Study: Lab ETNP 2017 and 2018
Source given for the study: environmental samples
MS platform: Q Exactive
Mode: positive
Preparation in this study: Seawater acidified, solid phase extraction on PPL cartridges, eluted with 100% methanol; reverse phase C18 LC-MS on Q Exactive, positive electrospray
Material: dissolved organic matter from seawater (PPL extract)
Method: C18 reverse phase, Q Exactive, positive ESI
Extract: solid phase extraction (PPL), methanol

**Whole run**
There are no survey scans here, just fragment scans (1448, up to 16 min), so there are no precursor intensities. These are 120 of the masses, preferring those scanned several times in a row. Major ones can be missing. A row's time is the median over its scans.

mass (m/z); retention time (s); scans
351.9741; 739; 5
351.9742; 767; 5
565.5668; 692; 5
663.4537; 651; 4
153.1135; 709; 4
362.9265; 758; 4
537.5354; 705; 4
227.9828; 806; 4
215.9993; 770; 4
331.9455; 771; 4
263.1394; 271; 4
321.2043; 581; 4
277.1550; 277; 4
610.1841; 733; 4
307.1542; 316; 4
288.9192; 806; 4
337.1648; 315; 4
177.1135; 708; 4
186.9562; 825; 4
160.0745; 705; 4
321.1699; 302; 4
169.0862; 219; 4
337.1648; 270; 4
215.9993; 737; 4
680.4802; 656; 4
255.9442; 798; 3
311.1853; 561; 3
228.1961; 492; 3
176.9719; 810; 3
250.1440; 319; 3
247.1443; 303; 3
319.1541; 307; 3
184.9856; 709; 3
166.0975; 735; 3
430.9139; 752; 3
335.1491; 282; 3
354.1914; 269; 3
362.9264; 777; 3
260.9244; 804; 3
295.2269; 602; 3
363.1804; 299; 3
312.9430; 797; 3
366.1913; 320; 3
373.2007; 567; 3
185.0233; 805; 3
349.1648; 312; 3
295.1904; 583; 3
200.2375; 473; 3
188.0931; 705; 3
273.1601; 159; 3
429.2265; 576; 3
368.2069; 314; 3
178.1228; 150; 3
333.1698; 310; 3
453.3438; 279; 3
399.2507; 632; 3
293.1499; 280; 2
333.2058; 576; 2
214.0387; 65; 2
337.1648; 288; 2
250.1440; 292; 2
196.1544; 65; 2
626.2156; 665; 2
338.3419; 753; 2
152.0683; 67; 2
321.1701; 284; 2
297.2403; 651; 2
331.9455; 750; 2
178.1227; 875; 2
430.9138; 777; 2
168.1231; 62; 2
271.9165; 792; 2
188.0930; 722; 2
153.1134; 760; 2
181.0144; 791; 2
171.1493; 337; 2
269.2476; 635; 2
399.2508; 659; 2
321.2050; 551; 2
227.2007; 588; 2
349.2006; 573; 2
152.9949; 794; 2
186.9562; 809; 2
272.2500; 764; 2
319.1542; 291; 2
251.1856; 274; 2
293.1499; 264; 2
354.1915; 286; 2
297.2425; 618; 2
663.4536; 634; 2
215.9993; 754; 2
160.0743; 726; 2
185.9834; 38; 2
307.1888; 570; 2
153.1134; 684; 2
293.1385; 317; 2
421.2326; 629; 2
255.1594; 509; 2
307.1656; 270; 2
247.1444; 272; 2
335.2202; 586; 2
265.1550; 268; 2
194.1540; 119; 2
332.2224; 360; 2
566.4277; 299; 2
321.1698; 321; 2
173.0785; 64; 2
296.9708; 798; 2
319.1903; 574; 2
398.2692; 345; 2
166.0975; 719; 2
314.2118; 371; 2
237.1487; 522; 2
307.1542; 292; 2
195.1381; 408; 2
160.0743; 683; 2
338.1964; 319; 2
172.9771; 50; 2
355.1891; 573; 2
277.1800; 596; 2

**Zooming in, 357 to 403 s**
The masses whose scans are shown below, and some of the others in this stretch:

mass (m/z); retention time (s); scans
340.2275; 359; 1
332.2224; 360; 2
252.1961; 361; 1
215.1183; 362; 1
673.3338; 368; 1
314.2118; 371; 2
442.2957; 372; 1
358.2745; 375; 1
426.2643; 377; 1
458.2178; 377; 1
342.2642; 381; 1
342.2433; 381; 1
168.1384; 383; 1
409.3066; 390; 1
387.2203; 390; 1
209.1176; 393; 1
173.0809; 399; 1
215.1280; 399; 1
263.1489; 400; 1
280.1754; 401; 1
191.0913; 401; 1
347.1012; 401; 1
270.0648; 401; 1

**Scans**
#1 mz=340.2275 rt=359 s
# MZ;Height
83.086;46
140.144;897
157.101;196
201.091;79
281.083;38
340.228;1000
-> Ion C22H30NO2+, likely [M+H]+ of C22H29NO2; structure open. (p = 0.79).
Peaks: 340.228 precursor; 201.091 C13H13O2+; 157.101 C12H13+; 140.144 C9H18N+; 83.086 C6H11+

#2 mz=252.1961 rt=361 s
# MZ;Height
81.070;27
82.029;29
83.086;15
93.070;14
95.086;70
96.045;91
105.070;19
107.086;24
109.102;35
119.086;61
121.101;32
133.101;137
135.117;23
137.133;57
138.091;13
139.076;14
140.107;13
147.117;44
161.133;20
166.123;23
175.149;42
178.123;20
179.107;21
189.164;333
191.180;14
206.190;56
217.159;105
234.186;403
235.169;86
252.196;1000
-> The ion is C15H26NO2+. (p = 1.00).
Peaks: 252.196 precursor; 235.169 C15H23O2+ (loss of NH3); 234.186 C15H24NO+ (loss of H2O); 217.159 C15H21O+ (loss of H2O + NH3); 206.190 C14H24N+ (loss of CH2O2); 189.164 C14H21+ (loss of CH5NO2); 179.107 C11H15O2+ (loss of C4H11N); 178.123 C11H16NO+ (loss of C4H10O); 175.149 C13H19+ (loss of C2H7NO2); 166.123 C10H16NO+ (loss of C5H10O); 161.133 C12H17+ (loss of C3H9NO2); 147.117 C11H15+; 137.133 C10H17+; 135.117 C10H15+; 133.101 C10H13+; 121.101 C9H13+; 119.086 C9H11+; 109.102 C8H13+; 107.086 C8H11+; 105.070 C8H9+; 96.045 C5H6NO+; 95.086 C7H11+; 82.029 C4H4NO+; 81.070 C6H9+

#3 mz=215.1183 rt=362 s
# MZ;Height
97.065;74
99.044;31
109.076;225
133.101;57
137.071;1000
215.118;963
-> Ion C13H15N2O+, likely [M+H]+ of C13H14N2O; structure open. (p = 0.91).
Peaks: 215.118 precursor; 137.071 C7H9N2O+ (loss of C6H6); 133.101 C10H13+ (loss of C3H2N2O); 109.076 C6H9N2+; 97.065 C6H9O+
Chance of each structure for C13H14N2O [M+H]+: Butrepyrazinone, Cc1nc(Cc2ccccc2)c(=O)[nH]c1C: 36%; 6-benzyl-3,5-dimethyl-1H-pyrazin-2-one, Cc1nc(C)c(=O)[nH]c1Cc1ccccc1: 4%; other: 60%

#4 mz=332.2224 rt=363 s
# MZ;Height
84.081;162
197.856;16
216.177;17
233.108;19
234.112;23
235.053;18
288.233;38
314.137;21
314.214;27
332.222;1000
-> Ion formula probably C20H30NO3+. (p = 0.87).
Peaks: 332.222 precursor; 288.233 C19H30NO+ (loss of CO2); 234.112 C13H16NO3+ (loss of C7H14); 84.081 C5H10N+

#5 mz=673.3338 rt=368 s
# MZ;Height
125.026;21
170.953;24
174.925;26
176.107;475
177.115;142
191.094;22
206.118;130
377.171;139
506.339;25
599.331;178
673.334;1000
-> Candidate ion formulas, none certain: C35H49N2O11+, score 0.15.

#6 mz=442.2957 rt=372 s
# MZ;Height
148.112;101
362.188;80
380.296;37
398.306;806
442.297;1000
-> Candidate ion formulas, none certain: C27H40NO4+, score 0.85. The first would be C27H39NO4 as [M+H]+. Assuming C27H40NO4+: fragment formulas: 398.306 C26H40NO2+, 380.296 C26H38NO+, 148.112 C10H14N+. Losses from the precursor: CO2 to 398.306.

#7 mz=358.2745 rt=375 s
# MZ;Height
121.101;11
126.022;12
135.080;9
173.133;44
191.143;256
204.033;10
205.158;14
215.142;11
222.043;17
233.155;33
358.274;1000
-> Candidate ion formulas, none certain: C23H36NO2+, score 0.74. The first would be C23H35NO2 as [M+H]+. Assuming C23H36NO2+: fragments: 233.155 C15H21O2+, 215.142 C15H19O+, 205.158 C14H21O+, 191.143 C13H19O+, 173.133 C13H17+, 121.101 C9H13+.

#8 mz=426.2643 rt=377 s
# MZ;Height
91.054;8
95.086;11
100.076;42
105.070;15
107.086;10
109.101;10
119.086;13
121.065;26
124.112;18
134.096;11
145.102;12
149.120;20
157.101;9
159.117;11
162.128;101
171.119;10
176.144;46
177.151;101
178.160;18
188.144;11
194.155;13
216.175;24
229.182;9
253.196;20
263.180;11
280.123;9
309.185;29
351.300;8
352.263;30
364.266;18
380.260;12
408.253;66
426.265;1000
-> The ion is C26H36NO4+. (p = 0.99).
Peaks: 426.265 precursor; 408.253 C26H34NO3+ (loss of H2O); 380.260 C25H34NO2+ (loss of CH2O2); 352.263 C24H34NO+ (loss of C2H2O3); 309.185 C21H25O2+; 263.180 C20H23+; 253.196 C19H25+; 216.175 C15H22N+; 194.155 C12H20NO+; 188.144 C13H18N+; 178.160 C12H20N+; 177.151 C12H19N+•; 176.144 C12H18N+; 162.128 C11H16N+; 159.117 C12H15+; 157.101 C12H13+; 149.120 C10H15N+•; 145.102 C11H13+; 134.096 C9H12N+; 124.112 C8H14N+; 121.065 C8H9O+; 119.086 C9H11+; 109.101 C8H13+; 107.086 C8H11+; 105.070 C8H9+; 100.076 C5H10NO+; 95.086 C7H11+; 91.054 C7H7+

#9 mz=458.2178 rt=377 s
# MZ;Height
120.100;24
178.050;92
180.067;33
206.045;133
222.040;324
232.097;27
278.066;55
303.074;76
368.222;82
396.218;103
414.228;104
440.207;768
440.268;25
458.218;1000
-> Ion C25H32NO7+, likely [M+H]+ of C25H31NO7; structure open. (p = 0.76).
Peaks: 458.218 precursor; 440.207 C25H30NO6+ (loss of H2O); 414.228 C24H32NO5+ (loss of CO2); 396.218 C24H30NO4+ (loss of CH2O3); 368.222 C23H30NO3+ (loss of C2H2O4); 278.066 C13H12NO6+; 222.040 C10H8NO5+; 206.045 C10H8NO4+; 180.067 C9H10NO3+; 178.050 C9H8NO3+
Chance of each structure for C25H31NO7 [M+H]+: Thallusin, CC1(C)CCCC2(C)C1CCC1(C)OC(C(=O)O)=C(c3ccc(C(=O)O)nc3C(=O)O)CC12: 34%; other: 66%

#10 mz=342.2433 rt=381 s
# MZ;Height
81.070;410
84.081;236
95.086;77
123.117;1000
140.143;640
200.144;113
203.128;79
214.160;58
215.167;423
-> C22H32NO2+ fits the precursor's mass; [M+H]+ of C22H31NO2. Structure not assigned.
Peaks: 215.167 C15H21N+•; 214.160 C15H20N+; 200.144 C14H18N+; 140.143 C9H18N+; 123.117 C9H15+; 95.086 C7H11+; 84.081 C5H10N+; 81.070 C6H9+

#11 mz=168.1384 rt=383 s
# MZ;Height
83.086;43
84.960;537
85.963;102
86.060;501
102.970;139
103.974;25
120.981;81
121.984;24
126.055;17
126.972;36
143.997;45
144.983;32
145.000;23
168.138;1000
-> Ion C10H18NO+, likely [M+H]+ of C10H17NO; structure open.

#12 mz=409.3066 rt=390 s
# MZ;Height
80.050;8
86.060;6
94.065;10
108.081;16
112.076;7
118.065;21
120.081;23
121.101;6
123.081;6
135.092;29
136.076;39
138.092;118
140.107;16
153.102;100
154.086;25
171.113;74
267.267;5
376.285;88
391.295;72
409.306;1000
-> The ion is C23H41N2O4+. (p = 0.96).
Peaks: 409.306 precursor; 391.295 C23H39N2O3+ (loss of H2O); 171.113 C8H15N2O2+; 154.086 C8H12NO2+; 153.102 C8H13N2O+; 140.107 C8H14NO+; 138.092 C8H12NO+; 136.076 C8H10NO+; 135.092 C8H11N2+; 123.081 C8H11O+; 121.101 C9H13+; 120.081 C8H10N+; 118.065 C8H8N+; 112.076 C6H10NO+; 108.081 C7H10N+; 94.065 C6H8N+; 86.060 C4H8NO+; 80.050 C5H6N+

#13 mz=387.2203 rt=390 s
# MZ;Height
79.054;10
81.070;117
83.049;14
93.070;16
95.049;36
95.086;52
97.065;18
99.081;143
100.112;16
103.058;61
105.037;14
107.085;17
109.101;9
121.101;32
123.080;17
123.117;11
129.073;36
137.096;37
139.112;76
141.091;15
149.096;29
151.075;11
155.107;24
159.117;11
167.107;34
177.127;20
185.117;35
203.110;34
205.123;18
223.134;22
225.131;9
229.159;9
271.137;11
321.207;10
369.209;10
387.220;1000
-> The ion is best explained as C20H35O5S+.
Peaks: 387.220 precursor; 369.209 C20H33O4S+ (loss of H2O); 321.207 C19H29O4+; 271.137 C14H23O3S+; 225.131 C13H21OS+; 223.134 C13H19O3+; 205.123 C13H17O2+; 203.110 C10H19O2S+; 185.117 C10H17O3+; 177.127 C12H17O+; 167.107 C10H15O2+; 159.117 C12H15+; 155.107 C9H15O2+; 151.075 C9H11O2+; 149.096 C10H13O+; 141.091 C8H13O2+; 139.112 C9H15O+; 137.096 C9H13O+; 129.073 C7H13S+; 123.117 C9H15+; 123.080 C8H11O+; 121.101 C9H13+; 109.101 C8H13+; 107.085 C8H11+; 105.037 C4H9OS+; 103.058 C5H11S+; 99.081 C6H11O+; 97.065 C6H9O+; 95.086 C7H11+; 95.049 C6H7O+; 93.070 C7H9+; 83.049 C5H7O+; 81.070 C6H9+; 79.054 C6H7+

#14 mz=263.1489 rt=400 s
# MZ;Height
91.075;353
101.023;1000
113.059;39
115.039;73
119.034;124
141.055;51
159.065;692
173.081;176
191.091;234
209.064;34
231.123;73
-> The ion is C12H23O6+. (p = 1.00).
Peaks: 231.123 C11H19O5+ (loss of CH4O); 191.091 C8H15O5+ (loss of C4H8O); 173.081 C8H13O4+ (loss of C4H10O2); 159.065 C7H11O4+; 141.055 C7H9O3+; 119.034 C4H7O4+; 115.039 C5H7O3+; 101.023 C4H5O3+; 91.075 C4H11O2+

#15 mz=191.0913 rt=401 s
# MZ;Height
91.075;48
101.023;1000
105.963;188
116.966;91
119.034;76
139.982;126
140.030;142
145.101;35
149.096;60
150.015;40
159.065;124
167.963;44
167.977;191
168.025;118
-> Ion C8H15O5+, likely [M+H]+ of C8H14O5; structure open. (p = 0.92).
Peaks: 159.065 C7H11O4+ (loss of CH4O); 119.034 C4H7O4+ (loss of C4H8O); 101.023 C4H5O3+ (loss of C4H10O2); 91.075 C4H11O2+
Chance of each structure for C8H14O5 [M+H]+: 4-(3-methoxypropoxy)-4-oxobutanoic acid, COCCCOC(=O)CCC(=O)O: 49%; 4-(2-methoxypropoxy)-4-oxobutanoic acid, COC(C)COC(=O)CCC(=O)O: 7%; 4-(4-hydroxybutoxy)-4-oxobutanoic acid, O=C(O)CCC(=O)OCCCCO: 6%; other: 38%

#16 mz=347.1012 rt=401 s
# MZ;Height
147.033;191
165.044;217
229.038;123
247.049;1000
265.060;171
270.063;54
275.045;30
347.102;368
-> Probably not a sample metabolite as such: calcium adduct ion, CaC13H23O8+. (p = 0.56)

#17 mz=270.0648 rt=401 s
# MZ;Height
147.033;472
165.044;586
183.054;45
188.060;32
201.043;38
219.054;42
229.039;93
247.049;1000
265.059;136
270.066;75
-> Probably not a sample metabolite as such: calcium adduct ion, CaC10H16NO5+. (p = 0.81)

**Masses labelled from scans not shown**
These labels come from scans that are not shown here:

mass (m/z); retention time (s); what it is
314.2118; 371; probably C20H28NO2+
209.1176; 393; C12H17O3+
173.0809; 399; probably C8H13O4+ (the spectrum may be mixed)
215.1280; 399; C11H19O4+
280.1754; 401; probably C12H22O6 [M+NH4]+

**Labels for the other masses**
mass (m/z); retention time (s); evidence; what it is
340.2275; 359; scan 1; probably C22H29NO2 [M+H]+
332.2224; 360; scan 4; tentatively C20H30NO3+
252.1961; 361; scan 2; C15H26NO2+
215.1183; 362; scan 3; probably C13H14N2O [M+H]+
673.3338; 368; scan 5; no label
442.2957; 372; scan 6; no label
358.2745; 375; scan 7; no label
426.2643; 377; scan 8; C26H36NO4+
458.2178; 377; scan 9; probably C25H31NO7 [M+H]+
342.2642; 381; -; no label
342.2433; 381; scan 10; probably C22H31NO2 [M+H]+
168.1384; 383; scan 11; probably C10H17NO [M+H]+
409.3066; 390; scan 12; C23H41N2O4+
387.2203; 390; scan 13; C20H35O5S+
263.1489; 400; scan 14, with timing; probably [M+H]+ of the molecule that gives 280.1754 (C12H22O6)
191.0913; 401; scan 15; probably C8H14O5 [M+H]+
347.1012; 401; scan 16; probably a calcium adduct ion
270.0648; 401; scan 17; probably a calcium adduct ion

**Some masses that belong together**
- At 401 s, 2 masses probably come from one molecule, C12H22O6: 280.1754 [M+NH4]+ and 263.1489 [M+H]+.